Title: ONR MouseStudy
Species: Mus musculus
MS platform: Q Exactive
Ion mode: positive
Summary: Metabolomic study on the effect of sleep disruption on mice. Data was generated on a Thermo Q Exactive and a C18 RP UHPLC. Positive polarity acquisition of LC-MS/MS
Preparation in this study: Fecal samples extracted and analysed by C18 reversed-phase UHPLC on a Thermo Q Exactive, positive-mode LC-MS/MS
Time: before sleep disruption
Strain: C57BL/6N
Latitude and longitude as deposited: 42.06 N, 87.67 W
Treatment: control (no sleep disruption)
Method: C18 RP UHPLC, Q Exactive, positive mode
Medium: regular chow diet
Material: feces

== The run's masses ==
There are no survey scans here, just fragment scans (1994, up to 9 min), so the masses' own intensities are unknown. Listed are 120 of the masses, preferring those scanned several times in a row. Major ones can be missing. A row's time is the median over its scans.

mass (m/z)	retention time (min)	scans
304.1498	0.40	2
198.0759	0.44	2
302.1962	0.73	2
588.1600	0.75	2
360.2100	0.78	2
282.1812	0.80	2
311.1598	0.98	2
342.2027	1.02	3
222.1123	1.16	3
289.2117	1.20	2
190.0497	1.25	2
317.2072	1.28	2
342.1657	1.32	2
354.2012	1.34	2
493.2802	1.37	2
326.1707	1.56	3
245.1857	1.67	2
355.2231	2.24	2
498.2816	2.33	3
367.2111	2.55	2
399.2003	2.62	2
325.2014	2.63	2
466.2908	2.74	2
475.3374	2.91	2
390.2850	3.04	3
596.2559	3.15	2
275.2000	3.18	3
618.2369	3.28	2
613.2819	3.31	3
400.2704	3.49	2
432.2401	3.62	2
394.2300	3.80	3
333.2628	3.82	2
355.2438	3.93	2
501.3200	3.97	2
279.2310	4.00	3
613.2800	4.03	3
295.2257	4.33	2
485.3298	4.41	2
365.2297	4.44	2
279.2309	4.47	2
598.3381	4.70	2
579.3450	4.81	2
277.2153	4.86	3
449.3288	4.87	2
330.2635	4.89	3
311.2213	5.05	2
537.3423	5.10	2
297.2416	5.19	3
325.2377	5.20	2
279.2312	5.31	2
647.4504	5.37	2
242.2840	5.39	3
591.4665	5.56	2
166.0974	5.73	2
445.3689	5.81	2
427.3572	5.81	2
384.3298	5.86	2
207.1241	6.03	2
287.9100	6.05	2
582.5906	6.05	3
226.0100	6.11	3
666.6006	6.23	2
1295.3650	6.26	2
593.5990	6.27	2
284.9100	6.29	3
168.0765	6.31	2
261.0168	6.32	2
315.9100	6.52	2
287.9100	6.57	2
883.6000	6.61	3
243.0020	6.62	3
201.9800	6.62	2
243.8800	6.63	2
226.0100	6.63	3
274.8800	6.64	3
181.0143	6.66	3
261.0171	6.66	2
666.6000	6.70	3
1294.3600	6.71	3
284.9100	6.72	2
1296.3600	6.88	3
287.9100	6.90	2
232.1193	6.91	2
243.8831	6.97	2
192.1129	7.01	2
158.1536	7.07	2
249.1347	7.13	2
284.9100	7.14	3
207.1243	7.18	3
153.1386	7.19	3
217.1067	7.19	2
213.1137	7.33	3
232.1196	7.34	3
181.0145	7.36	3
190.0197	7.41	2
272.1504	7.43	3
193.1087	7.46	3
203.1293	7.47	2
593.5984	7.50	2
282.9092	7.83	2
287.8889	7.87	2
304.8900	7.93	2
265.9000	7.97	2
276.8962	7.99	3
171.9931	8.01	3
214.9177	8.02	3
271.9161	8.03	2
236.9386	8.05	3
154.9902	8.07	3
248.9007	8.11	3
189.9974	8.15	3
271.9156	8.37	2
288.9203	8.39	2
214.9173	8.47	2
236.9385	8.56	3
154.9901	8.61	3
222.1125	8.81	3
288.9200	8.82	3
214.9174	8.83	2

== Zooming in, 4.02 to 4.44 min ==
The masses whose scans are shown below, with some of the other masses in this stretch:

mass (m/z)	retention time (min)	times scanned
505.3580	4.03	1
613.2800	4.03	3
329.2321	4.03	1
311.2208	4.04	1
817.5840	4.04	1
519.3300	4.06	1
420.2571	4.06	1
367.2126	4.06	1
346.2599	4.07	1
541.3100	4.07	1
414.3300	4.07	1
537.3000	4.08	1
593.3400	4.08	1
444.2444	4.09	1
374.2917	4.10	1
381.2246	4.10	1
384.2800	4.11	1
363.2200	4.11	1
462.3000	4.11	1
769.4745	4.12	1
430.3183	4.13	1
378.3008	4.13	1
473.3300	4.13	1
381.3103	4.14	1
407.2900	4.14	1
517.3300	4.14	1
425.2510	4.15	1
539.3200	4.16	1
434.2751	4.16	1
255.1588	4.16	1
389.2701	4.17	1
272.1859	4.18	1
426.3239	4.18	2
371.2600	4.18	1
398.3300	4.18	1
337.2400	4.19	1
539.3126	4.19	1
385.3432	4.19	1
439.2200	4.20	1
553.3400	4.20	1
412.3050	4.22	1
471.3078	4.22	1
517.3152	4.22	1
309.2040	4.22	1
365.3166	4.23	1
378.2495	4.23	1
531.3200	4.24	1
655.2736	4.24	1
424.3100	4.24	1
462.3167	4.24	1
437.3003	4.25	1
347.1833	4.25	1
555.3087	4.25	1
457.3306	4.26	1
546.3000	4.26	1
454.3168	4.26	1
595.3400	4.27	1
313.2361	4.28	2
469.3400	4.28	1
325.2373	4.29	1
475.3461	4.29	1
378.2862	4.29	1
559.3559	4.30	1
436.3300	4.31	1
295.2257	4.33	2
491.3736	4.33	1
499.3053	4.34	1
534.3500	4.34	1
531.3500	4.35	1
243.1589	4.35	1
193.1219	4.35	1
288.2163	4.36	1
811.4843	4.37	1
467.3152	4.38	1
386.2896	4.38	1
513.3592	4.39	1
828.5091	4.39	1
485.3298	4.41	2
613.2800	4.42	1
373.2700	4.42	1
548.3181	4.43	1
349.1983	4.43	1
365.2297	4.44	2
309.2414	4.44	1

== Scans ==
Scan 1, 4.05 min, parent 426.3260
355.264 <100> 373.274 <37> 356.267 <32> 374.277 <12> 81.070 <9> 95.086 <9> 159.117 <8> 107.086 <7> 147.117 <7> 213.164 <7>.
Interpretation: Low-mass fragments fit 159.117 C12H15+, 147.117 C11H15+, 107.086 C8H11+, 95.086 C7H11+, 81.070 C6H9+.

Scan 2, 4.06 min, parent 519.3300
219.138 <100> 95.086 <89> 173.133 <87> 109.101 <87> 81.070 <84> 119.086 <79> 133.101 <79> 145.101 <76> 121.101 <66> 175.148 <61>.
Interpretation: Ion C30H47O7+, likely [M+H]+ of C30H46O7; structure open. (p = 0.92).
Annotated peaks: 219.138: C14H19O2+; 175.148: C13H19+; 173.133: C13H17+; 145.101: C11H13+; 119.086: C9H11+; 109.101: C8H13+; 95.086: C7H11+; 81.070: C6H9+

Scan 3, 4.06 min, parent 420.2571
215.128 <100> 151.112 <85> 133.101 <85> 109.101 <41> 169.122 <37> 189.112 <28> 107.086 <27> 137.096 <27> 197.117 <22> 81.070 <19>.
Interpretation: Ion C20H38NO8+, likely [M+NH4]+ of C20H34O8; structure open. (p = 0.92).
Annotated peaks: 215.128: C11H19O4+; 197.117: C11H17O3+; 189.112: C9H17O4+; 169.122: C10H17O2+; 151.112: C10H15O+; 137.096: C9H13O+; 109.101: C8H13+; 107.086: C8H11+; 81.070: C6H9+

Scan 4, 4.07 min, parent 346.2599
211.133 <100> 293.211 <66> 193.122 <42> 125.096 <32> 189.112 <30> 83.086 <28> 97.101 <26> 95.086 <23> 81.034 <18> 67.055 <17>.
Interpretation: Ion C18H36NO5+, likely [M+NH4]+ of C18H32O5; structure open. (p = 0.98).
Annotated peaks: 293.211: C18H29O3+ (2 H2O + NH3 lost); 189.112: C9H17O4+; 125.096: C8H13O+; 97.101: C7H13+; 95.086: C7H11+; 83.086: C6H11+; 81.034: C5H5O+; 67.055: C5H7+

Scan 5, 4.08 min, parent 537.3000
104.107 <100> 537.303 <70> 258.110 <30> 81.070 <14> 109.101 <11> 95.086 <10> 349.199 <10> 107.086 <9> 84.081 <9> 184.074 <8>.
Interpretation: Formula candidates: C28H45N2O6S+ 0.20. Low-mass fragments fit 109.101 C8H13+, 107.086 C8H11+, 104.107 C5H14NO+, 95.086 C7H11+, 84.081 C5H10N+, 81.070 C6H9+. Often a marker: 104.107 (choline); isomers are possible.

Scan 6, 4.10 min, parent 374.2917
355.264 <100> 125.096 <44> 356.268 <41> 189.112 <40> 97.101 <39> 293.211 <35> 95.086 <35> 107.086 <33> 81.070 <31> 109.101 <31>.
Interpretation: Ion formula probably C20H40NO5+. (p = 0.53).
Annotated peaks: 293.211: C18H29O3+; 189.112: C9H17O4+; 125.096: C8H13O+; 109.101: C8H13+; 107.086: C8H11+; 97.101: C7H13+; 95.086: C7H11+; 81.070: C6H9+

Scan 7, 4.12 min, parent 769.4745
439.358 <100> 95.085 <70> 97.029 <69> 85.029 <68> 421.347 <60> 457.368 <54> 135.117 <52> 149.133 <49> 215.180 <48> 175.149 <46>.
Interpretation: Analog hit: Cauloside C | CC1(C)CCC2(C(=O)O)CCC3(C)C(=CCC4C5(C)CCC(OC6OCC(O)C(O)C6OC6OC(CO)C(O)C(O)C6O)C(C)(CO)C5CCC43C)C2C1 | [M+H]+ | delta +2.0157 | +H2. That gives C41H68O13 ([M+H]+). The link is tentative.
Annotated peaks: 457.368: C30H49O3+; 439.358: C30H47O2+; 215.180: C16H23+; 175.149: C13H19+; 149.133: C11H17+; 135.117: C10H15+; 97.029: C5H5O2+; 95.085: C7H11+; 85.029: C4H5O2+

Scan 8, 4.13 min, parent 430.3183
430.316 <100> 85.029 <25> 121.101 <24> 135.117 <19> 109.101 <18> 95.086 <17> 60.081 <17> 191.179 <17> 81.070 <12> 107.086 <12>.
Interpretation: [M+H]+ of CAR 16:1;O2, C23H43NO6 (rule-based lipid annotation).
Annotated peaks: 430.316: precursor; 191.179: C14H23+; 135.117: C10H15+; 109.101: C8H13+; 107.086: C8H11+; 95.086: C7H11+; 85.029: C4H5O2+; 81.070: C6H9+; 60.081: C3H10N+

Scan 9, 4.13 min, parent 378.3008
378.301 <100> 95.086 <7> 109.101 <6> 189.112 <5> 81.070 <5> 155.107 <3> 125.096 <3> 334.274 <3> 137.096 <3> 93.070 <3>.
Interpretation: The ion is C23H40NO3+. (p = 0.99).
Annotated peaks: 378.301: precursor; 334.274: C21H36NO2+ (C2H4O lost); 155.107: C9H15O2+; 137.096: C9H13O+; 125.096: C8H13O+; 109.101: C8H13+; 95.086: C7H11+; 93.070: C7H9+; 81.070: C6H9+

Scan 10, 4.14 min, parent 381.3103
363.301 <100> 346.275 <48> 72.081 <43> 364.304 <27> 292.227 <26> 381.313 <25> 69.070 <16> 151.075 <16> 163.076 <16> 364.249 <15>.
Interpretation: Ion C22H41N2O3+, likely [M+H]+ of C22H40N2O3; structure open. (p = 0.92).
Annotated peaks: 381.313: precursor; 363.301: C22H39N2O2+ (H2O lost); 346.275: C22H36NO2+ (H2O + NH3 lost); 292.227: C18H30NO2+ (C4H11NO lost); 163.076: C10H11O2+; 151.075: C9H11O2+; 72.081: C4H10N+; 69.070: C5H9+

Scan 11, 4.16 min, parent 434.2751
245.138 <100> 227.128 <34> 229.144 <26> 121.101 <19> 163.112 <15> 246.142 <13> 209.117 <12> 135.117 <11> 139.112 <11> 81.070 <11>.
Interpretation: Ion C21H40NO8+, likely [M+NH4]+ of C21H36O8; structure open. (p = 0.91).
Annotated peaks: 245.138: C12H21O5+; 229.144: C12H21O4+; 227.128: C12H19O4+; 209.117: C12H17O3+; 163.112: C11H15O+; 139.112: C9H15O+; 135.117: C10H15+; 81.070: C6H9+

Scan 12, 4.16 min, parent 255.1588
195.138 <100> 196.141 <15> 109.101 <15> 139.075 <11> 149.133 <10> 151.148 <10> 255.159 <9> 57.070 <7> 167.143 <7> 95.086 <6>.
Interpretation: Ion C14H23O4+, likely [M+H]+ of C14H22O4; structure open. (p = 0.91).
Annotated peaks: 255.159: precursor; 195.138: C12H19O2+ (C2H4O2 lost); 167.143: C11H19O+ (C3H4O3 lost); 151.148: C11H19+; 149.133: C11H17+; 139.075: C8H11O2+; 109.101: C8H13+; 95.086: C7H11+; 57.070: C4H9+

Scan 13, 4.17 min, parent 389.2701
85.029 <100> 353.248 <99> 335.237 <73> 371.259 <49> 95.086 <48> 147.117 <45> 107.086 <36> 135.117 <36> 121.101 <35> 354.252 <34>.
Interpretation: The ion is C24H37O4+. (p = 1.00). Class: Steroids and steroid derivatives.
Annotated peaks: 371.259: C24H35O3+ (H2O lost); 353.248: C24H33O2+ (2 H2O lost); 335.237: C24H31O+ (3 H2O lost); 147.117: C11H15+; 135.117: C10H15+; 107.086: C8H11+; 95.086: C7H11+; 85.029: C4H5O2+

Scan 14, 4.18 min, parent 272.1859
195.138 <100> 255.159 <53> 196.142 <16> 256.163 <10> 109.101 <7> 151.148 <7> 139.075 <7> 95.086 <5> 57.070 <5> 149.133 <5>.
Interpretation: Appears at about the same time as scan 12, and together they fit one molecule, C14H22O4, as [M+H]+ there and [M+NH4]+ here. That would make the ion C14H26NO4+.
Annotated peaks: 255.159: C14H23O4+ (NH3 lost); 195.138: C12H19O2+ (C2H7NO2 lost); 151.148: C11H19+; 149.133: C11H17+; 139.075: C8H11O2+; 109.101: C8H13+; 95.086: C7H11+; 57.070: C4H9+

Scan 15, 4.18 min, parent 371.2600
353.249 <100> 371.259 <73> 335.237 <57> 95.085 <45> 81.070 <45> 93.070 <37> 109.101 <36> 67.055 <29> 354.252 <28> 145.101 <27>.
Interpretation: The ion is C24H35O3+. (p = 1.00).
Annotated peaks: 371.259: precursor; 353.249: C24H33O2+ (H2O lost); 335.237: C24H31O+ (2 H2O lost); 145.101: C11H13+; 109.101: C8H13+; 95.085: C7H11+; 93.070: C7H9+; 81.070: C6H9+; 67.055: C5H7+

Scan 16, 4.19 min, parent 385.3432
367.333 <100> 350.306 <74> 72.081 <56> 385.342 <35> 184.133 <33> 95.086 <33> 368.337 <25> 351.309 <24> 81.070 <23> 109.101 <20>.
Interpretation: Ion C22H45N2O3+, likely [M+H]+ of C22H44N2O3; structure open. (p = 0.93).
Annotated peaks: 385.342: precursor; 367.333: C22H43N2O2+ (H2O lost); 350.306: C22H40NO2+ (H2O + NH3 lost); 184.133: C10H18NO2+; 109.101: C8H13+; 95.086: C7H11+; 81.070: C6H9+; 72.081: C4H10N+

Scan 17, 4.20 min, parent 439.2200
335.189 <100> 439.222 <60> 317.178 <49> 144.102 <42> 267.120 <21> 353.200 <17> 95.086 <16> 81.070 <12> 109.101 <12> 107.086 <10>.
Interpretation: Low-mass fragments fit 109.101 C8H13+, 107.086 C8H11+, 95.086 C7H11+, 81.070 C6H9+.

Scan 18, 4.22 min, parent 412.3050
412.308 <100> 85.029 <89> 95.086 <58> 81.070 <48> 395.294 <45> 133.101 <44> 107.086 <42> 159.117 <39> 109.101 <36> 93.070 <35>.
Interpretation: acylcarnitine; CAR 16:2;O; C23H41NO5; [M+H]+.
Annotated peaks: 412.308: precursor; 159.117: C12H15+; 109.101: C8H13+; 107.086: C8H11+; 95.086: C7H11+; 93.070: C7H9+; 85.029: C4H5O2+; 81.070: C6H9+

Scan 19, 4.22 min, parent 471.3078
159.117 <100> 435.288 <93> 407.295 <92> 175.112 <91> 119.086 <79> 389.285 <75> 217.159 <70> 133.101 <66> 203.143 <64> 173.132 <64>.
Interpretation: Ion C29H43O5+, likely [M+H]+ of C29H42O5; structure open. (p = 0.90).
Annotated peaks: 435.288: C29H39O3+ (2 H2O lost); 407.295: C28H39O2+ (CH2O2 + H2O lost); 389.285: C28H37O+; 217.159: C15H21O+; 203.143: C14H19O+; 175.112: C12H15O+; 173.132: C13H17+; 159.117: C12H15+; 119.086: C9H11+

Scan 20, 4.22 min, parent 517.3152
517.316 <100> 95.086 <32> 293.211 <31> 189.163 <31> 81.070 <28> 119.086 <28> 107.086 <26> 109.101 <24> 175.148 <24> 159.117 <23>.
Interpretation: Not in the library, but it fragments like carbenoxolone (CC1(C(=O)O)CCC2(C)CCC3(C)C(=CC(=O)C4C5(C)CCC(OC(=O)CCC(=O)O)C(C)(C)C5CCC43C)C2C1) offset by -54.0470 = -C4H6. Likely C30H44O7, observed as [M+H]+. The formula is firmer than the structure.
Annotated peaks: 517.316: precursor; 189.163: C14H21+; 175.148: C13H19+; 159.117: C12H15+; 119.086: C9H11+; 109.101: C8H13+; 107.086: C8H11+; 95.086: C7H11+; 81.070: C6H9+

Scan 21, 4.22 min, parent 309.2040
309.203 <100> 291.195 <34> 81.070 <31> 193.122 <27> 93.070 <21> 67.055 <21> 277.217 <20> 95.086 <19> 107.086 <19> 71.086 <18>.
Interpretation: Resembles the [M+H-H2O]+ spectrum of FA 18:3;O2 (m/z 293.2111); the precursor differs by +O. That gives C18H29O4+. Reads as an extra oxygen (hydroxylated or oxidized form). The formula is firmer than the structure.
Annotated peaks: 309.203: precursor; 291.195: C18H27O3+ (H2O lost); 193.122: C12H17O2+; 107.086: C8H11+; 95.086: C7H11+; 93.070: C7H9+; 81.070: C6H9+; 67.055: C5H7+

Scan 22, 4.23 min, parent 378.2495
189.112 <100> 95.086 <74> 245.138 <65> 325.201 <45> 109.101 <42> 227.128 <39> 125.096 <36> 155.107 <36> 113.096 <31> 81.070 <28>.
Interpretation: Formula candidates: C18H36NO7+ 0.47. Low-mass fragments fit 109.101 C8H13+, 95.086 C7H11+, 81.070 C6H9+.

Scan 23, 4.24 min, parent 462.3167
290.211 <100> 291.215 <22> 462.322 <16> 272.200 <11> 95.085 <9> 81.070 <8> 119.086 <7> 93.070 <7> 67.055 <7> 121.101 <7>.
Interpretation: Ion formula probably C27H44NO5+. (p = 0.62).
Annotated peaks: 462.322: precursor; 290.211: C18H28NO2+; 272.200: C18H26NO+; 119.086: C9H11+; 95.085: C7H11+; 93.070: C7H9+; 81.070: C6H9+; 67.055: C5H7+

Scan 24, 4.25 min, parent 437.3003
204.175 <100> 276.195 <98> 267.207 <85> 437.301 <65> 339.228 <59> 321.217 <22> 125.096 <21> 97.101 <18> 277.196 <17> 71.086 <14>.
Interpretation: Ion formula probably C24H41N2O5+. (p = 0.64).
Annotated peaks: 437.301: precursor; 339.228: C18H31N2O4+ (C6H10O lost); 321.217: C18H29N2O3+; 276.195: C17H26NO2+; 267.207: C15H27N2O2+; 204.175: C14H22N+; 125.096: C8H13O+; 97.101: C7H13+; 71.086: C5H11+

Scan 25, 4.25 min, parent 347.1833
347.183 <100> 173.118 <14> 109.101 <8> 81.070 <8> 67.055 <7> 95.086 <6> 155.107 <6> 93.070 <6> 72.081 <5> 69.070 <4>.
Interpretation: Ion formula probably C18H28NaO5+. (p = 0.59).
Annotated peaks: 347.183: precursor; 173.118: C9H17O3+; 155.107: C9H15O2+; 109.101: C8H13+; 95.086: C7H11+; 93.070: C7H9+; 81.070: C6H9+; 69.070: C5H9+; 67.055: C5H7+

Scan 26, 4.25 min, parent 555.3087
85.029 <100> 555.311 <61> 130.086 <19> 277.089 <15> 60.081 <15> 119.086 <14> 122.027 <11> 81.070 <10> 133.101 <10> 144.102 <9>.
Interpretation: Low-mass fragments fit 119.086 C9H11+, 85.029 C4H5O2+, 81.070 C6H9+, 60.081 C3H10N+. Often a marker: 85.029 (the acylcarnitine marker); isomers are possible.

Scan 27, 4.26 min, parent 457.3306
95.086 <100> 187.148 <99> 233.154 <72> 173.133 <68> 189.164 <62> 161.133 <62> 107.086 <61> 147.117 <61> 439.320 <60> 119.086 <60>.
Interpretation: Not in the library, but it fragments like Platanic acid (CC(=O)C1CCC2(C(=O)O)CCC3(C)C(CCC4C5(C)CCC(O)C(C)(C)C5CCC43C)C12) offset by -2.0157 = -H2. So [M+H]+ of C29H44O4. Probably two fewer hydrogens (one more ring or double bond); the site is not known. The link is tentative.
Annotated peaks: 439.320: C29H43O3+ (H2O lost); 233.154: C15H21O2+; 189.164: C14H21+; 187.148: C14H19+; 173.133: C13H17+; 161.133: C12H17+; 147.117: C11H15+; 119.086: C9H11+; 107.086: C8H11+; 95.086: C7H11+

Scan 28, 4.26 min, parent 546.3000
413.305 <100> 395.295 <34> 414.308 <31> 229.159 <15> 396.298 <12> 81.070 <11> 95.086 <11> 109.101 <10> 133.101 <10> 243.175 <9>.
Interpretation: Low-mass fragments fit 109.101 C8H13+, 95.086 C7H11+, 81.070 C6H9+.

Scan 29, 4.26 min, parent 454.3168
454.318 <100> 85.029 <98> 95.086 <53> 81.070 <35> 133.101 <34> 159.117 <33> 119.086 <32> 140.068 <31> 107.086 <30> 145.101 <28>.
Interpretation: acylcarnitine; CAR 18:3;O2; C25H43NO6; [M+H]+.
Annotated peaks: 454.318: precursor; 159.117: C12H15+; 145.101: C11H13+; 119.086: C9H11+; 107.086: C8H11+; 95.086: C7H11+; 85.029: C4H5O2+; 81.070: C6H9+

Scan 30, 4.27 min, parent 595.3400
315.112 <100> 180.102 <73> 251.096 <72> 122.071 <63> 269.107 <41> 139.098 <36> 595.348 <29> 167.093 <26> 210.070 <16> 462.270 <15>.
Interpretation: No confident match or formula.

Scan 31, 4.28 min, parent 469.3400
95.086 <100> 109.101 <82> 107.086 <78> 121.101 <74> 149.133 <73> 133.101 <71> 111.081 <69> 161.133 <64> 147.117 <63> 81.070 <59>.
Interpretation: Formula candidates: C29H45N2O3+ 0.11. Low-mass fragments fit 161.133 C12H17+, 149.133 C11H17+, 147.117 C11H15+, 109.101 C8H13+, 107.086 C8H11+, 95.086 C7H11+, 81.070 C6H9+.

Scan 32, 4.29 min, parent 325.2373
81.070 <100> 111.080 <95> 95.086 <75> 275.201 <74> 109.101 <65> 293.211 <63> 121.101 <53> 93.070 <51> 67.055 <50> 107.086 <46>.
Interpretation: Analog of FA 18:2;O; mass difference +27.9949, +CO. Formula C19H32O4, [M+H]+. The formula is firmer than the structure.
Annotated peaks: 111.080: C7H11O+; 109.101: C8H13+; 107.086: C8H11+; 95.086: C7H11+; 93.070: C7H9+; 81.070: C6H9+; 67.055: C5H7+

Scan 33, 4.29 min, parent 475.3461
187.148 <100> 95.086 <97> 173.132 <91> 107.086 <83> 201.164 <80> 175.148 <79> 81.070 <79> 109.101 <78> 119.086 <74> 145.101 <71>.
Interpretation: Ion C29H47O5+, likely [M+H]+ of C29H46O5; structure open. (p = 0.91).
Annotated peaks: 201.164: C15H21+; 187.148: C14H19+; 175.148: C13H19+; 173.132: C13H17+; 145.101: C11H13+; 119.086: C9H11+; 109.101: C8H13+; 107.086: C8H11+; 95.086: C7H11+; 81.070: C6H9+

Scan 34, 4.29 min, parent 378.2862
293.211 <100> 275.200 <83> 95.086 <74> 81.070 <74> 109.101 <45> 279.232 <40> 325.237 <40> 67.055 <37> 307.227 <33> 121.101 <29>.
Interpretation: Ion C19H40NO6+, likely [M+NH4]+ of C19H36O6; structure open. (p = 0.97).
Annotated peaks: 325.237: C19H33O4+ (2 H2O + NH3 lost); 307.227: C19H31O3+; 293.211: C18H29O3+; 279.232: C18H31O2+; 275.200: C18H27O2+; 109.101: C8H13+; 95.086: C7H11+; 81.070: C6H9+; 67.055: C5H7+

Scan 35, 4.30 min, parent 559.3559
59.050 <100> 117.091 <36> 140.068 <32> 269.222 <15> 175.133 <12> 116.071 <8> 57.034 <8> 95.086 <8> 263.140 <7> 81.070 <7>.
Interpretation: Low-mass fragments fit 116.071 C5H10NO2+, 95.086 C7H11+, 81.070 C6H9+, 59.050 C3H7O+, 57.034 C3H5O+.

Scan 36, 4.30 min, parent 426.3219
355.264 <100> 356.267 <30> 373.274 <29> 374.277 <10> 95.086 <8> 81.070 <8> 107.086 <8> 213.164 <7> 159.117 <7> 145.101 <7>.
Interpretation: Tentative: cholic acid (C24H40O5, [M+NH4]+), CC(CCC(=O)O)C1CCC2C3C(O)CC4CC(O)CCC4(C)C3CC(O)C12C, or a close isomer.
Annotated peaks: 373.274: C24H37O3+ (2 H2O + NH3 lost); 355.264: C24H35O2+; 213.164: C16H21+; 159.117: C12H15+; 145.101: C11H13+; 107.086: C8H11+; 95.086: C7H11+; 81.070: C6H9+

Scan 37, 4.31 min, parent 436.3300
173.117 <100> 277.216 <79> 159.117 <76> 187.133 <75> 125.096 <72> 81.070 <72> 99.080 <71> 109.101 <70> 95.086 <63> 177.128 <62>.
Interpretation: Ion C22H46NO7+, likely [M+NH4]+ of C22H42O7; structure open. (p = 0.84).
Annotated peaks: 187.133: C10H19O3+; 177.128: C12H17O+; 173.117: C9H17O3+; 159.117: C12H15+; 125.096: C8H13O+; 109.101: C8H13+; 99.080: C6H11O+; 95.086: C7H11+; 81.070: C6H9+

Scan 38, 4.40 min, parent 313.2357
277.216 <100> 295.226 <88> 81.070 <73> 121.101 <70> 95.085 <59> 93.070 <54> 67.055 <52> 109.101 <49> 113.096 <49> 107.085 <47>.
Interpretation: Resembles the [M+H-H2O]+ spectrum of FA 18:2;O3 (m/z 311.2217); the precursor differs by +H2. That gives C18H33O4+. Reads as two more hydrogens (a reduced form). Treat the relationship as a lead only.
Annotated peaks: 295.226: C18H31O3+ (H2O lost); 277.216: C18H29O2+ (2 H2O lost); 113.096: C7H13O+; 109.101: C8H13+; 107.085: C8H11+; 95.085: C7H11+; 93.070: C7H9+; 81.070: C6H9+; 67.055: C5H7+

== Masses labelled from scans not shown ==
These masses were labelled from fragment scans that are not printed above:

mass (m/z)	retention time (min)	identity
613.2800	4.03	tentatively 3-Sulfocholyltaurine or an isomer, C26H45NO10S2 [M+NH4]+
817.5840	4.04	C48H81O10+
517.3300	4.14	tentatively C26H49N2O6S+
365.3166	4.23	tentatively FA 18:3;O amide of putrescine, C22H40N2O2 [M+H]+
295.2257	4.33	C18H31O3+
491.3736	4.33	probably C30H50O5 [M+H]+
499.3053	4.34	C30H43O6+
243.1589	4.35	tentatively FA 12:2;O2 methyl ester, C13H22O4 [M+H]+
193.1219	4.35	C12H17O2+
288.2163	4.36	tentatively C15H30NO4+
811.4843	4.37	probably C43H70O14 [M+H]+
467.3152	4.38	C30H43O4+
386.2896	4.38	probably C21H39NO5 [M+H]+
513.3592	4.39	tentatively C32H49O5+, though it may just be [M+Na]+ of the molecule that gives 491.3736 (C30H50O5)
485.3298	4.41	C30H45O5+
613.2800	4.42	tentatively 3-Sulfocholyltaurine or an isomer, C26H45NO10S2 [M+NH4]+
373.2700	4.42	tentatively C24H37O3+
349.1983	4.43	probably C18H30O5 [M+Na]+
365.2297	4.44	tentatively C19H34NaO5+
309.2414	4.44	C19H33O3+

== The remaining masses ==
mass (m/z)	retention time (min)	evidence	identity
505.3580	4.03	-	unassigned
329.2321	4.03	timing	probably [M+H]+ of the molecule that gives 346.2599 (C18H32O5)
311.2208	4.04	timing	probably [M+H-H2O]+ of the molecule that gives 346.2599 (C18H32O5)
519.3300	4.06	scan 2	probably C30H46O7 [M+H]+
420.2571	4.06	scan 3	probably C20H34O8 [M+NH4]+
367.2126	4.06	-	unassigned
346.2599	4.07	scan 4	probably C18H32O5 [M+NH4]+
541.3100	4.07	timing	probably [M+Na]+ of the molecule that gives 519.3300 (C30H46O7)
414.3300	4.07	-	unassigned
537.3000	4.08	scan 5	unassigned
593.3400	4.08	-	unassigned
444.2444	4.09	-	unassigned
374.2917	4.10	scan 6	tentatively C20H40NO5+
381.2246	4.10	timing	probably [M+H-2H2O]+ of the molecule that gives 434.2751 (C21H36O8)
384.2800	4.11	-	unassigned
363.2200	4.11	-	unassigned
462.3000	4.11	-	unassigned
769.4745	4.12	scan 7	probably C41H68O13 [M+H]+
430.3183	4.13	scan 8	CAR 16:1;O2, C23H43NO6 [M+H]+
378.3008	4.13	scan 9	C23H40NO3+
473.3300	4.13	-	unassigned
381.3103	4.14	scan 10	probably C22H40N2O3 [M+H]+
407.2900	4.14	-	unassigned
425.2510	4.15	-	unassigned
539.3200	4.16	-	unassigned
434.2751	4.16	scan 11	probably C21H36O8 [M+NH4]+
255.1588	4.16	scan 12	probably C14H22O4 [M+H]+
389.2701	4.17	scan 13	C24H37O4+
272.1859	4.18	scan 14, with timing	probably [M+NH4]+ of the molecule that gives 255.1588 (C14H22O4)
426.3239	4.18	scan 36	tentatively cholic acid or an isomer, C24H40O5 [M+NH4]+
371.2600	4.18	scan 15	C24H35O3+
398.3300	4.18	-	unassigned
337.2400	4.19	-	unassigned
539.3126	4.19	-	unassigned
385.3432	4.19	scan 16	probably C22H44N2O3 [M+H]+
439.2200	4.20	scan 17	unassigned
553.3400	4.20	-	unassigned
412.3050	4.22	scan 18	CAR 16:2;O, C23H41NO5 [M+H]+
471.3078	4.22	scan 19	probably C29H42O5 [M+H]+
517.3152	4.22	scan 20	probably C30H44O7 [M+H]+
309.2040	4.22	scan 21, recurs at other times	C18H29O4+ (perhaps background, or a peak's tail)
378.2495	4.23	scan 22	unassigned
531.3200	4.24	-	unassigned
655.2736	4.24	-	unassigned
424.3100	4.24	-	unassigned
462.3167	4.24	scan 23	tentatively C27H44NO5+
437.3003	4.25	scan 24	tentatively C24H41N2O5+
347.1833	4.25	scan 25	tentatively C18H28NaO5+
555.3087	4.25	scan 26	unassigned
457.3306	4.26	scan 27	probably C29H44O4 [M+H]+
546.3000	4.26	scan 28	unassigned
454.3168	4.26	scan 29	CAR 18:3;O2, C25H43NO6 [M+H]+
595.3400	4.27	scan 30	unassigned
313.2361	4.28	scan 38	C18H33O4+
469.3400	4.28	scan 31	unassigned
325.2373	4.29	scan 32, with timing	probably [M+H-2H2O]+ of the molecule that gives 378.2862 (C19H36O6)
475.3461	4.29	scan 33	probably C29H46O5 [M+H]+
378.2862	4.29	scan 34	probably C19H36O6 [M+NH4]+
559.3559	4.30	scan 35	unassigned
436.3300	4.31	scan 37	probably C22H42O7 [M+NH4]+
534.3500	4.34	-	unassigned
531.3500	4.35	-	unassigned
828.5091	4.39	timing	probably [M+NH4]+ of the molecule that gives 811.4843 (C43H70O14)
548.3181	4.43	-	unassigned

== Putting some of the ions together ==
- At 4.06 min, 2 masses probably come from one molecule, C30H46O7: 519.3300 [M+H]+ and 541.3100 [M+Na]+.
- At 4.07 min, 3 masses probably come from one molecule, C18H32O5: 346.2599 [M+NH4]+, 329.2321 [M+H]+ and 311.2208 [M+H-H2O]+.
- At 4.16 min, 2 masses probably come from one molecule, C21H36O8: 434.2751 [M+NH4]+ and 381.2246 [M+H-2H2O]+.
- At 4.16 min, 2 masses probably come from one molecule, C14H22O4: 255.1588 [M+H]+ and 272.1859 [M+NH4]+.
- At 4.29 min, 2 masses probably come from one molecule, C19H36O6: 378.2862 [M+NH4]+ and 325.2373 [M+H-2H2O]+.
- At 4.37 min, 2 masses probably come from one molecule, C43H70O14: 811.4843 [M+H]+ and 828.5091 [M+NH4]+.